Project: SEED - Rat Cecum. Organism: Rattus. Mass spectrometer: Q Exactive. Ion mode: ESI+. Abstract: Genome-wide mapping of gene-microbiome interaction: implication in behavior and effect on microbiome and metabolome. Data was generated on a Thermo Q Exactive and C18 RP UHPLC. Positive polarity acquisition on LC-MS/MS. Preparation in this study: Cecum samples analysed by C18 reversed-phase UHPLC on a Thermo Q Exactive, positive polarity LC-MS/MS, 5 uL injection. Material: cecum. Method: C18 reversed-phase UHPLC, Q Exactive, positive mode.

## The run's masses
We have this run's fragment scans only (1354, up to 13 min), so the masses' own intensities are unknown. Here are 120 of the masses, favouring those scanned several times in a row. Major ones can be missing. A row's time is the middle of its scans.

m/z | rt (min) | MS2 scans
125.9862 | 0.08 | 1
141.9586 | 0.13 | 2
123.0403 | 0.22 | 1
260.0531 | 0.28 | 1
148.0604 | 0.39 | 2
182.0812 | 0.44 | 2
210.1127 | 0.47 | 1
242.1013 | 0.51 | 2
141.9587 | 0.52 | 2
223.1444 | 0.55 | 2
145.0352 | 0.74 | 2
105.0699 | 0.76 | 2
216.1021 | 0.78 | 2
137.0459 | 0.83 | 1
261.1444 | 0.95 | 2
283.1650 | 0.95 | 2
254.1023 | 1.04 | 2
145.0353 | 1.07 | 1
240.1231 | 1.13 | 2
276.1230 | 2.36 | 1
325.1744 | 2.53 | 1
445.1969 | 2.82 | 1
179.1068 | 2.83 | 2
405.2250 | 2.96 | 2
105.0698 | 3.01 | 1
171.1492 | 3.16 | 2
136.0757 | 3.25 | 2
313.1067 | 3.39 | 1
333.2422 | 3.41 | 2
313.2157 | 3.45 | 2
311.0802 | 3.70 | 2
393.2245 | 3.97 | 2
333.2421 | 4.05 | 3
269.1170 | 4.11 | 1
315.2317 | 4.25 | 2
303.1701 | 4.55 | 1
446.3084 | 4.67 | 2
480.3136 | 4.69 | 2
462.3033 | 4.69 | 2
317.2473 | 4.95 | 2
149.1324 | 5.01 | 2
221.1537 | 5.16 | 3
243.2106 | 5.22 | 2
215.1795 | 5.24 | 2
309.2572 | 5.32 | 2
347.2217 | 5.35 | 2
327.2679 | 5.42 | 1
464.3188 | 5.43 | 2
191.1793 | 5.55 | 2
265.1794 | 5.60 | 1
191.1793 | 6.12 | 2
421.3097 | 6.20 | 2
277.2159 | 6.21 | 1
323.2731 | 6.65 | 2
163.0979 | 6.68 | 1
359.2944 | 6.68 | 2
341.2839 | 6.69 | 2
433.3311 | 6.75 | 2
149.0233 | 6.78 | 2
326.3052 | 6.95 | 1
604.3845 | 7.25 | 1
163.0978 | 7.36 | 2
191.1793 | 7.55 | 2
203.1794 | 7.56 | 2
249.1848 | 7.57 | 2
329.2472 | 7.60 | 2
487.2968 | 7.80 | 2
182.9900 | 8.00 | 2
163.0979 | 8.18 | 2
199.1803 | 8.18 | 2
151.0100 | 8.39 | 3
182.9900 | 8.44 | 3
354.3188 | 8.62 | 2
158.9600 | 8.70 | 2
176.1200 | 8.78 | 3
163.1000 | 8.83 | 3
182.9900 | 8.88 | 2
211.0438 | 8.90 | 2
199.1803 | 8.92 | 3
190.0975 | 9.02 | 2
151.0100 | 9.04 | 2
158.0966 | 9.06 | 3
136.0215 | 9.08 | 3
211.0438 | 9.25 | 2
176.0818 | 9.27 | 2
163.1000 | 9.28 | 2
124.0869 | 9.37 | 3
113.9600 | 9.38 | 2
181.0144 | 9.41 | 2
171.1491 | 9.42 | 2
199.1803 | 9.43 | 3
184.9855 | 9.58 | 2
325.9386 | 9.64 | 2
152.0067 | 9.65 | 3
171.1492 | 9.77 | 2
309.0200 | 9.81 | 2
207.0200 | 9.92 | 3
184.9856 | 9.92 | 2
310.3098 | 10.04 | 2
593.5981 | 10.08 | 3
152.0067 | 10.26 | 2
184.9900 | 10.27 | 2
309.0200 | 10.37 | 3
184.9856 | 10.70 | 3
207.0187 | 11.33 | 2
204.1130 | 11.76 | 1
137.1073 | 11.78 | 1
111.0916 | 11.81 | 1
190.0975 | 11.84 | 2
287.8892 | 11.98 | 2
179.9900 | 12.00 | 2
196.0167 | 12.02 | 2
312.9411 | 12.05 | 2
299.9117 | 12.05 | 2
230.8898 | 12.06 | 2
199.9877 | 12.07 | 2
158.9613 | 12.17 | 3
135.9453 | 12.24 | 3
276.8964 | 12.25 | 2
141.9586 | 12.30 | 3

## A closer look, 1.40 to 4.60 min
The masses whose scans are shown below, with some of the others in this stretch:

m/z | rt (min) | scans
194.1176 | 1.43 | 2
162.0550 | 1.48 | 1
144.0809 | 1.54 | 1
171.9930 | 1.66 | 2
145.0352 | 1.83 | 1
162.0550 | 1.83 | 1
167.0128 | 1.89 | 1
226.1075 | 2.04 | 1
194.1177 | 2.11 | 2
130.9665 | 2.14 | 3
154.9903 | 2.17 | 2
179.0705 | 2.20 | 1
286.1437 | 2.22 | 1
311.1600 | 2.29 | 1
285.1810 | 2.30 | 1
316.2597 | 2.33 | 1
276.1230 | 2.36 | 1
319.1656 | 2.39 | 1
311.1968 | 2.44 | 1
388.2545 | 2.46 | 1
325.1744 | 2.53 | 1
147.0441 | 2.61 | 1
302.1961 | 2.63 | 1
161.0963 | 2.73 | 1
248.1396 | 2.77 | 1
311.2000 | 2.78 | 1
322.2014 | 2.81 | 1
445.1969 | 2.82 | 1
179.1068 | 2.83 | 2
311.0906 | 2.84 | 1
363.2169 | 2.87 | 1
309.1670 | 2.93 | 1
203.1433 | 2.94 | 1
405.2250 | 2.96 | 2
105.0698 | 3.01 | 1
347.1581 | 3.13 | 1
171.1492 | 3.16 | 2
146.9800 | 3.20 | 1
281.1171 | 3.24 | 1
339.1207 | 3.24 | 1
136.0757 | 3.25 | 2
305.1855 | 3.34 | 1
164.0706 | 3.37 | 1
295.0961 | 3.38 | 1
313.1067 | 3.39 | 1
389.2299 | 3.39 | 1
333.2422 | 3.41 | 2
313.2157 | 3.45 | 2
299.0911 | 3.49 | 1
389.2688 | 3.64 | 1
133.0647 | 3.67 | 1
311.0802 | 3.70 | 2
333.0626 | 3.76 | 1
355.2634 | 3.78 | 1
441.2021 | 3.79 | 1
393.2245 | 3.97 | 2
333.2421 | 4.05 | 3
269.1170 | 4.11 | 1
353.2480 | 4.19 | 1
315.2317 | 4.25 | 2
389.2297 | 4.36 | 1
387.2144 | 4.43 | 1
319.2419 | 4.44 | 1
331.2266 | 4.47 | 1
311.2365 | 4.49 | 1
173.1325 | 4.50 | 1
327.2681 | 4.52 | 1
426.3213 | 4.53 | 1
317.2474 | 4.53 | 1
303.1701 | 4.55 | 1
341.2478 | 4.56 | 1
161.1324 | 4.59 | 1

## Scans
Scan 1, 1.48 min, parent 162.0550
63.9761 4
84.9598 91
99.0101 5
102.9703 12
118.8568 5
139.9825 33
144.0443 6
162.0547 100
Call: Ion formula C9H8NO2+; adduct and structure open. Possibly formed in the source. Some main peaks are unassigned, so the spectrum may be mixed.

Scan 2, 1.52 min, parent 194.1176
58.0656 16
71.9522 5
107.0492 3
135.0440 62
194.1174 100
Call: Tentatively (4-carboxyphenyl)methyl-trimethylazanium, C[N+](C)(C)Cc1ccc(C(=O)O)cc1 (C11H16NO2, [M]+).
Peak assignments:
m/z 194.1174 precursor
m/z 135.0440 C8H7O2+ (C3H9N lost)
m/z 107.0492 C7H7O+ (C4H9NO lost)
m/z 58.0656 C3H8N+
Ranked candidates for C11H16NO2 [M]+:
(4-carboxyphenyl)methyl-trimethylazanium, C[N+](C)(C)Cc1ccc(C(=O)O)cc1, p=58%
(3-carboxyphenyl)methyl-trimethylazanium, C[N+](C)(C)Cc1cccc(C(=O)O)c1, p=6%
other, p=36%

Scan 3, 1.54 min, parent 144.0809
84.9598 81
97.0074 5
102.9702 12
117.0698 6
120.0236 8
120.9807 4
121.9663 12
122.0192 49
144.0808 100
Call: Reads as inorganic or metal-containing ion. This scan alone may not settle the call.

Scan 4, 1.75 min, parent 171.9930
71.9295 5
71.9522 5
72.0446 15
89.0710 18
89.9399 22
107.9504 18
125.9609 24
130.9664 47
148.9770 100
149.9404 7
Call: Reads as inorganic or metal-containing ion.

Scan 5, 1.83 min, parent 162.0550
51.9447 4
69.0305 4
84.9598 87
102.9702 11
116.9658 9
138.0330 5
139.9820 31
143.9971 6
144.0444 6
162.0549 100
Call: Reads as metal adduct ion.

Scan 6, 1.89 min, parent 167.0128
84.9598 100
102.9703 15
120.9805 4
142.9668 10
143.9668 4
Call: Reads as inorganic or metal-containing ion.

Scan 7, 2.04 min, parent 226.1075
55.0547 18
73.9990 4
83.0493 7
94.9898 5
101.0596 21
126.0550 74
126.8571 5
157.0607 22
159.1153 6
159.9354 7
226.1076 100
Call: Best ion formula, uncertain: C11H16NO4+.
Peak assignments:
m/z 226.1076 precursor
m/z 126.0550 C6H8NO2+
m/z 101.0596 C5H9O2+
m/z 83.0493 C5H7O+
m/z 55.0547 C4H7+
Ranked candidates for C11H15NO4 [M+H]+:
5-(3-hydroxy-2-methyl-4-oxo-1-pyridinyl)pentanoic acid, Cc1c(O)c(=O)ccn1CCCCC(=O)O, p=35%
other, p=65%

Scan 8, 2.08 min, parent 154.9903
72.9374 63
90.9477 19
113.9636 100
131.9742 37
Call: Reads as inorganic or metal-containing ion.

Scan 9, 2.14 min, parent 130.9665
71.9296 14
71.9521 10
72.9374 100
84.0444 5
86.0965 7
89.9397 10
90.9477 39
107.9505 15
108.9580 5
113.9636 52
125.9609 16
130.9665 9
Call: Reads as inorganic or metal-containing ion.

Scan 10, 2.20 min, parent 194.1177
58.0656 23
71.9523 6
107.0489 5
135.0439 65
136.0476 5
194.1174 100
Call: Tentatively (4-carboxyphenyl)methyl-trimethylazanium, C[N+](C)(C)Cc1ccc(C(=O)O)cc1 (C11H16NO2, [M]+).
Peak assignments:
m/z 194.1174 precursor
m/z 135.0439 C8H7O2+ (C3H9N lost)
m/z 107.0489 C7H7O+ (C4H9NO lost)
m/z 58.0656 C3H8N+
Ranked candidates for C11H16NO2 [M]+:
(4-carboxyphenyl)methyl-trimethylazanium, C[N+](C)(C)Cc1ccc(C(=O)O)cc1, p=57%
(3-carboxyphenyl)methyl-trimethylazanium, C[N+](C)(C)Cc1cccc(C(=O)O)c1, p=6%
other, p=37%

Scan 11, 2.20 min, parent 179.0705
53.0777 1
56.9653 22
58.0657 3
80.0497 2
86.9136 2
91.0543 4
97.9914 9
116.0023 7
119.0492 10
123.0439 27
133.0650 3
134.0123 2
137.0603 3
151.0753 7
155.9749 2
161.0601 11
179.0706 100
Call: Ion C10H11O3+, likely [M+H]+ of C10H10O3; structure open.
Peak assignments:
m/z 179.0706 precursor
m/z 161.0601 C10H9O2+ (H2O lost)
m/z 151.0753 C9H11O2+ (CO lost)
m/z 137.0603 C8H9O2+ (C2H2O lost)
m/z 133.0650 C9H9O+ (CH2O2 lost)
m/z 123.0439 C7H7O2+ (C3H4O lost)
m/z 119.0492 C8H7O+ (C2H4O2 lost)
m/z 91.0543 C7H7+ (C3H4O3 lost)
Ranked candidates for C10H10O3 [M+H]+:
5,6-dihydroxy-2-methyl-2,3-dihydroinden-1-one, CC1Cc2cc(O)c(O)cc2C1=O, p=9%
Coniferyl aldehyde, COc1cc(C=CC=O)ccc1O, p=5%
other, p=86%

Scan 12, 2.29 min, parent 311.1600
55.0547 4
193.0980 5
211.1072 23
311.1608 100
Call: Ion C15H23N2O5+, likely [M+H]+ of C15H22N2O5; structure open. This scan alone may not settle the call.
Peak assignments:
m/z 311.1608 precursor
m/z 211.1072 C10H15N2O3+
m/z 193.0980 C10H13N2O2+
m/z 55.0547 C4H7+

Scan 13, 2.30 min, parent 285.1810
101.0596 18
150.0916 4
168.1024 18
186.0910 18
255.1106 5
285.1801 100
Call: Ion C14H25N2O4+, likely [M+H]+ of C14H24N2O4; structure open. This scan alone may not settle the call.
Peak assignments:
m/z 285.1801 precursor
m/z 186.0910 C12H12NO+
m/z 168.1024 C9H14NO2+
m/z 150.0916 C9H12NO+
m/z 101.0596 C5H9O2+

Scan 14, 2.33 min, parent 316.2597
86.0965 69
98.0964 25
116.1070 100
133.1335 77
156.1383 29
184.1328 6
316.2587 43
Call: Formula candidates: C16H34N3O3+, score 0.84. Top candidate: [M+H]+ of C16H33N3O3. Assuming C16H34N3O3+: assigned product ions: 184.1328 C10H18NO2+, 156.1383 C9H18NO+, 133.1335 C6H17N2O+, 116.1070 C6H14NO+, 98.0964 C6H12N+, 86.0965 C5H12N+. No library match.

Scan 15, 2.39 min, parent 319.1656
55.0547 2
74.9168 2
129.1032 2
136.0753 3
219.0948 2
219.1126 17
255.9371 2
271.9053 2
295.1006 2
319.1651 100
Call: Ion C17H23N2O4+, likely [M+H]+ of C17H22N2O4; structure open. This scan alone may not settle the call.
Peak assignments:
m/z 319.1651 precursor
m/z 219.1126 C12H15N2O2+
m/z 136.0753 C8H10NO+
m/z 129.1032 C6H13N2O+
m/z 55.0547 C4H7+

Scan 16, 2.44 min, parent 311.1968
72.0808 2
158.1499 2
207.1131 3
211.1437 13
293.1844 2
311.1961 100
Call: Best ion formula, uncertain: C16H27N2O4+. This scan alone may not settle the call.
Peak assignments:
m/z 311.1961 precursor
m/z 211.1437 C11H19N2O2+
m/z 207.1131 C11H15N2O2+
m/z 72.0808 C4H10N+

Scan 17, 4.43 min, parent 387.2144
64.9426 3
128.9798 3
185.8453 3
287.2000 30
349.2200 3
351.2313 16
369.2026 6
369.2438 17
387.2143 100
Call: Ion C21H32NaO5+, likely [M+Na]+ of C21H32O5; structure open.

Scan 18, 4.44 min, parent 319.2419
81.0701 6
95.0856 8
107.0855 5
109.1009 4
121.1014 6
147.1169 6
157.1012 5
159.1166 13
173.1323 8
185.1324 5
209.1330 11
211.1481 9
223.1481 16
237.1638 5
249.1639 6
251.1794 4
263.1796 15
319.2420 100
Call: Best ion formula, uncertain: C24H31+.
Peak assignments:
m/z 319.2420 precursor
m/z 263.1796 C20H23+ (C4H8 lost)
m/z 251.1794 C19H23+ (C5H8 lost)
m/z 249.1639 C19H21+ (C5H10 lost)
m/z 237.1638 C18H21+ (C6H10 lost)
m/z 223.1481 C17H19+ (C7H12 lost)
m/z 211.1481 C16H19+
m/z 209.1330 C16H17+
m/z 185.1324 C14H17+
m/z 173.1323 C13H17+
m/z 159.1166 C12H15+
m/z 157.1012 C12H13+
m/z 147.1169 C11H15+
m/z 121.1014 C9H13+
m/z 109.1009 C8H13+
m/z 107.0855 C8H11+
m/z 95.0856 C7H11+
m/z 81.0701 C6H9+

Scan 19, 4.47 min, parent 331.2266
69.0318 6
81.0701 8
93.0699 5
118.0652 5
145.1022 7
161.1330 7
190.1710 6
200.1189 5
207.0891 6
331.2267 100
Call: Ion C21H31O3+, likely [M+H]+ of C21H30O3; structure open.
Peak assignments:
m/z 331.2267 precursor
m/z 200.1189 C14H16O+•
m/z 190.1710 C14H22+•
m/z 161.1330 C12H17+
m/z 145.1022 C11H13+
m/z 93.0699 C7H9+
m/z 81.0701 C6H9+
Ranked candidates:
Trestolone acetate, CC(=O)OC1CCC2C3C(C)CC4=CC(=O)CCC4C3CCC12C as [M+H]+, p=31%
Bezisterim, C#CC1(O)CCC2C3C(O)C=C4CC(O)CCC4(C)C3CCC21C as [M+H]+, p=15%
CC12CCC(O)CC1CCC1C2C(O)CC2(C)C1CCC2(O)C(=O)CO as [M+H-2H2O]+, p=10%
CC(=O)OCC12CCC(=O)C=C1CCC1C3CCCC3(C)CCC12 as [M+H]+, p=5%
other, p=39%

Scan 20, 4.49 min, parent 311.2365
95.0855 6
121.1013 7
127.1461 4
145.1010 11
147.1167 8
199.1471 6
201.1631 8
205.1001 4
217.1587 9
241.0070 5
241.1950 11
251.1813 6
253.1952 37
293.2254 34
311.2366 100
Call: Ion formula C22H31O+; adduct and structure open.
Peak assignments:
m/z 311.2366 precursor
m/z 293.2254 C22H29+ (H2O lost)
m/z 253.1952 C19H25+ (C3H6O lost)
m/z 241.1950 C18H25+ (C4H6O lost)
m/z 217.1587 C15H21O+ (C7H10 lost)
m/z 201.1631 C15H21+
m/z 147.1167 C11H15+
m/z 145.1010 C11H13+
m/z 121.1013 C9H13+
m/z 95.0855 C7H11+
Ranked candidates for C22H32O2 [M+H-H2O]+:
CC(C=O)C1CCC2C3=CC=C4CC(O)CCC4(C)C3CCC21C, p=30%
CC#CC1(O)CCC2C3CCC4CC(=O)CCC4(C)C3CCC21C, p=3%
other, p=67%

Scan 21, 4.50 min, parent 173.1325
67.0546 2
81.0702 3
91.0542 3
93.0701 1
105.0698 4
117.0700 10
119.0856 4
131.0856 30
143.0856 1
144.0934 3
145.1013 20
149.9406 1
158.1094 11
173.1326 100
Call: Ion formula C13H17+; adduct and structure open.
Peak assignments:
m/z 173.1326 precursor
m/z 158.1094 C12H14+•
m/z 145.1013 C11H13+ (C2H4 lost)
m/z 143.0856 C11H11+ (C2H6 lost)
m/z 131.0856 C10H11+ (C3H6 lost)
m/z 119.0856 C9H11+ (C4H6 lost)
m/z 117.0700 C9H9+ (C4H8 lost)
m/z 105.0698 C8H9+ (C5H8 lost)
m/z 93.0701 C7H9+ (C6H8 lost)
m/z 91.0542 C7H7+ (C6H10 lost)
m/z 81.0702 C6H9+ (C7H8 lost)
m/z 67.0546 C5H7+

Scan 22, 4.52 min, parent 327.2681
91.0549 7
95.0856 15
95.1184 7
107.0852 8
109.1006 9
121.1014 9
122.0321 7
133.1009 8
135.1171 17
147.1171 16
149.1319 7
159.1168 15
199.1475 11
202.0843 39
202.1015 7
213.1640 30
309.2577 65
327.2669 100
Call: Ion formula C23H35O+; adduct and structure open.
Peak assignments:
m/z 327.2669 precursor
m/z 309.2577 C23H33+ (H2O lost)
m/z 213.1640 C16H21+
m/z 199.1475 C15H19+
m/z 159.1168 C12H15+
m/z 149.1319 C11H17+
m/z 147.1171 C11H15+
m/z 135.1171 C10H15+
m/z 133.1009 C10H13+
m/z 121.1014 C9H13+
m/z 109.1006 C8H13+
m/z 107.0852 C8H11+
m/z 95.0856 C7H11+
m/z 91.0549 C7H7+
Ranked candidates:
CC1=C(C)C12CCC1C3CC=C4CC(O)CCC4(C)C3CCC12C as [M+H]+, p=5%
Becocalcidiol, C=C1C(O)CC(=CC=C2CCCC3(C)C2CCC3C(C)CC)CC1O as [M+H-H2O]+, p=5%
C=C(C)C1=C(C)CC2C3CC=C4CC(O)CCC4(C)C3CCC12C as [M+H]+, p=4%
CC=C(C)C1=CCC2C3CC=C4CC(O)CCC4(C)C3CCC12C as [M+H]+, p=3%
other, p=83%

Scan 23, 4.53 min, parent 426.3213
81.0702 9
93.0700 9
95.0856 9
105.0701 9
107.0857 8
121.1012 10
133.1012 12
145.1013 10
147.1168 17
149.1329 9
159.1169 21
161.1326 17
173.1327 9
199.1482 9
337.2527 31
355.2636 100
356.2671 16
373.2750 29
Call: Likely Muricholic acid, CC(CCC(=O)O)C1CCC2C3C(O)C(O)C4CC(O)CCC4(C)C3CCC12C (C24H40O5, [M+NH4]+).
Peak assignments:
m/z 373.2750 C24H37O3+ (2 H2O + NH3 lost)
m/z 355.2636 C24H35O2+
m/z 337.2527 C24H33O+
m/z 199.1482 C15H19+
m/z 173.1327 C13H17+
m/z 161.1326 C12H17+
m/z 159.1169 C12H15+
m/z 149.1329 C11H17+
m/z 147.1168 C11H15+
m/z 145.1013 C11H13+
m/z 133.1012 C10H13+
m/z 121.1012 C9H13+
m/z 107.0857 C8H11+
m/z 105.0701 C8H9+
m/z 95.0856 C7H11+
m/z 93.0700 C7H9+
m/z 81.0702 C6H9+
Ranked candidates for C24H40O5 [M+NH4]+:
Muricholic acid, CC(CCC(=O)O)C1CCC2C3C(O)C(O)C4CC(O)CCC4(C)C3CCC12C, p=73%
CC(CCC(=O)O)C1CCC2C3C(O)CC4CC(O)CCC4(C)C3C(O)CC12C, p=5%
other, p=22%

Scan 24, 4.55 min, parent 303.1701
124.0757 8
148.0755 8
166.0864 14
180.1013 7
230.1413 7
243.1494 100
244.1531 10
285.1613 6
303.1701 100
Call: [M+H]+ of C17H22N2O3; a weak lead is CCC1=C(C)C(=O)NC1=Cc1[nH]c(C)c(CCC(=O)O)c1C or something close to it.
Peak assignments:
m/z 303.1701 precursor
m/z 243.1494 C15H19N2O+ (C2H4O2 lost)
m/z 180.1013 C10H14NO2+
m/z 166.0864 C9H12NO2+
m/z 148.0755 C9H10NO+
m/z 124.0757 C7H10NO+
Ranked candidates for C17H22N2O3 [M+H]+:
CCC1=C(C)C(=O)NC1=Cc1[nH]c(C)c(CCC(=O)O)c1C, p=29%
CCC1=C(CC)C(=Cc2[nH]cc(CCC(=O)O)c2C)NC1=O, p=5%
CCC1=C(C)C(=O)NC1=Cc1cc(C)c(CCCC(=O)O)[nH]1, p=4%
other, p=62%

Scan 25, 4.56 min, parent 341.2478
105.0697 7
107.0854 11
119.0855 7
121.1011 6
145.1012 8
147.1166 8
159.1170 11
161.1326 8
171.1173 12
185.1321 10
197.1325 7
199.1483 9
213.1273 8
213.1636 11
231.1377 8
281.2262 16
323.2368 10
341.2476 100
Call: Ion C23H33O2+, likely [M+H-2H2O]+ of C23H36O4; structure open. Likely class: Steroids and steroid derivatives.
Peak assignments:
m/z 341.2476 precursor
m/z 323.2368 C23H31O+ (H2O lost)
m/z 281.2262 C21H29+ (C2H4O2 lost)
m/z 231.1377 C15H19O2+
m/z 213.1636 C16H21+
m/z 213.1273 C15H17O+
m/z 199.1483 C15H19+
m/z 197.1325 C15H17+
m/z 185.1321 C14H17+
m/z 171.1173 C13H15+
m/z 161.1326 C12H17+
m/z 159.1170 C12H15+
m/z 147.1166 C11H15+
m/z 145.1012 C11H13+
m/z 121.1011 C9H13+
m/z 119.0855 C9H11+
m/z 107.0854 C8H11+
m/z 105.0697 C8H9+
Ranked candidates for C23H36O4 [M+H-2H2O]+:
CC(CC(=O)O)C1CCC2C3C=CC4CC(O)CCC4(C)C3CC(O)C12C, p=8%
CC(CC(=O)O)C1C=CC2C3C(O)CC4CC(O)CCC4(C)C3CCC12C (in silico), p=3%
other, p=89%

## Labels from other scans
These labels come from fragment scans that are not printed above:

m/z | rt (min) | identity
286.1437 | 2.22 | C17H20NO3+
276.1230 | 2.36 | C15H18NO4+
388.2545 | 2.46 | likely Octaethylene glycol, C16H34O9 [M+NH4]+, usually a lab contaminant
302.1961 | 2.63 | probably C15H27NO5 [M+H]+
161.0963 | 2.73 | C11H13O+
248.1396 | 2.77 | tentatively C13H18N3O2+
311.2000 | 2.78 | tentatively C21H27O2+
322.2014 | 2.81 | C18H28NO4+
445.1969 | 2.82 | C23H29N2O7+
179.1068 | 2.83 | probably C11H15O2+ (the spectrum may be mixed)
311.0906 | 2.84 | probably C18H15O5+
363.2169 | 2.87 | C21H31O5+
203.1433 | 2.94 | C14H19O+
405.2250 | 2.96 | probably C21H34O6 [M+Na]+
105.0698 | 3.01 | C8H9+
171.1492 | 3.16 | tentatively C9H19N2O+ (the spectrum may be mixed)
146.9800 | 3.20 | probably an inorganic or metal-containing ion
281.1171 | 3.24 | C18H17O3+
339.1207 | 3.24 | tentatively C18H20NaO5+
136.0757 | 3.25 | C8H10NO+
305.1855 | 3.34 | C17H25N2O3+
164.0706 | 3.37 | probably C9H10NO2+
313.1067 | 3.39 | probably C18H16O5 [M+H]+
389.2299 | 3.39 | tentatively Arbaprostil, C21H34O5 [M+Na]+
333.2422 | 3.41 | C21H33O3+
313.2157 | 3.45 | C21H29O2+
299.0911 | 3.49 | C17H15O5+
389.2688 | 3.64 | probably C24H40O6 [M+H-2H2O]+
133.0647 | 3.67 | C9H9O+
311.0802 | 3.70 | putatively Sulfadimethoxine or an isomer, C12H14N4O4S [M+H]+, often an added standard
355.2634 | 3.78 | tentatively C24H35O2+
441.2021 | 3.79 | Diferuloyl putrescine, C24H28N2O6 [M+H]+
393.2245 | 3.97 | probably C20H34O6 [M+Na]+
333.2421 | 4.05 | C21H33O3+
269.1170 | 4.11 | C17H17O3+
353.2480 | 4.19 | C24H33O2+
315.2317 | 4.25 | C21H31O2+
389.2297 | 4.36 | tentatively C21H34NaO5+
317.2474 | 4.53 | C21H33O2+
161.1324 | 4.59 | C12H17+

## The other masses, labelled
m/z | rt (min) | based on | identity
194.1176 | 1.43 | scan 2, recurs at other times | tentatively (4-carboxyphenyl)methyl-trimethylazanium, C11H16NO2 [M]+, usually a lab contaminant (perhaps background, or a peak's tail)
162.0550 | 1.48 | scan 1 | probably C9H8NO2+ (the spectrum may be mixed)
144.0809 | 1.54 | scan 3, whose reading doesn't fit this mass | unlabelled
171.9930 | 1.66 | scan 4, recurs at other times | probably an inorganic or metal-containing ion (perhaps background, or a peak's tail)
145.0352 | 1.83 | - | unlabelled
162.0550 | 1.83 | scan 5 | probably a metal adduct ion
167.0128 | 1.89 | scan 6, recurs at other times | probably an inorganic or metal-containing ion (perhaps background, or a peak's tail)
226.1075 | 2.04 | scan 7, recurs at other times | tentatively C11H16NO4+ (perhaps background, or a peak's tail)
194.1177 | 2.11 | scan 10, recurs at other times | tentatively (4-carboxyphenyl)methyl-trimethylazanium, C11H16NO2 [M]+, usually a lab contaminant (perhaps background, or a peak's tail)
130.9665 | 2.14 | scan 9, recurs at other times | probably an inorganic or metal-containing ion (perhaps background, or a peak's tail)
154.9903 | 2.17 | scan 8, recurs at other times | probably an inorganic or metal-containing ion (perhaps background, or a peak's tail)
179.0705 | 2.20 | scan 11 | probably C10H10O3 [M+H]+
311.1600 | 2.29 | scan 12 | probably C15H22N2O5 [M+H]+
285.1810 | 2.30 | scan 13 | probably C14H24N2O4 [M+H]+
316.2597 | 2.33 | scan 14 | unlabelled
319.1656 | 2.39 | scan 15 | probably C17H22N2O4 [M+H]+
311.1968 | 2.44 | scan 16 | tentatively C16H27N2O4+
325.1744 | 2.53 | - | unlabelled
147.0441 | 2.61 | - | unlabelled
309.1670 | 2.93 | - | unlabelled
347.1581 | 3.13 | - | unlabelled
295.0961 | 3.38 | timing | probably [M+H-H2O]+ of the molecule that gives 313.1067 (C18H16O5)
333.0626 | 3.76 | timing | probably [M+Na]+ of the molecule that gives 311.0802 (putatively Sulfadimethoxine or an isomer), often an added standard
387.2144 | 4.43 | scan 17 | probably C21H32O5 [M+Na]+
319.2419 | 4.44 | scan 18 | tentatively C24H31+
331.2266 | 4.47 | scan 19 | probably C21H30O3 [M+H]+
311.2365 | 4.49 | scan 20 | C22H31O+
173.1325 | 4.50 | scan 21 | C13H17+
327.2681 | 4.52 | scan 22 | C23H35O+
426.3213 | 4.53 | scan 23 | likely Muricholic acid, C24H40O5 [M+NH4]+
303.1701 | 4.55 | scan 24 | tentatively CCC1=C(C)C(=O)NC1=Cc1[nH]c(C)c(CCC(=O)O)c1C or an isomer, C17H22N2O3 [M+H]+
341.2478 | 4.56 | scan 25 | probably C23H36O4 [M+H-2H2O]+

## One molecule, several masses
- At 3.39 min, 2 masses probably come from one molecule, C18H16O5: 313.1067 [M+H]+ and 295.0961 [M+H-H2O]+.
- At 3.70 min, 2 masses probably come from one molecule, putatively Sulfadimethoxine or an isomer (C12H14N4O4S), often an added standard: 311.0802 [M+H]+ and 333.0626 [M+Na]+.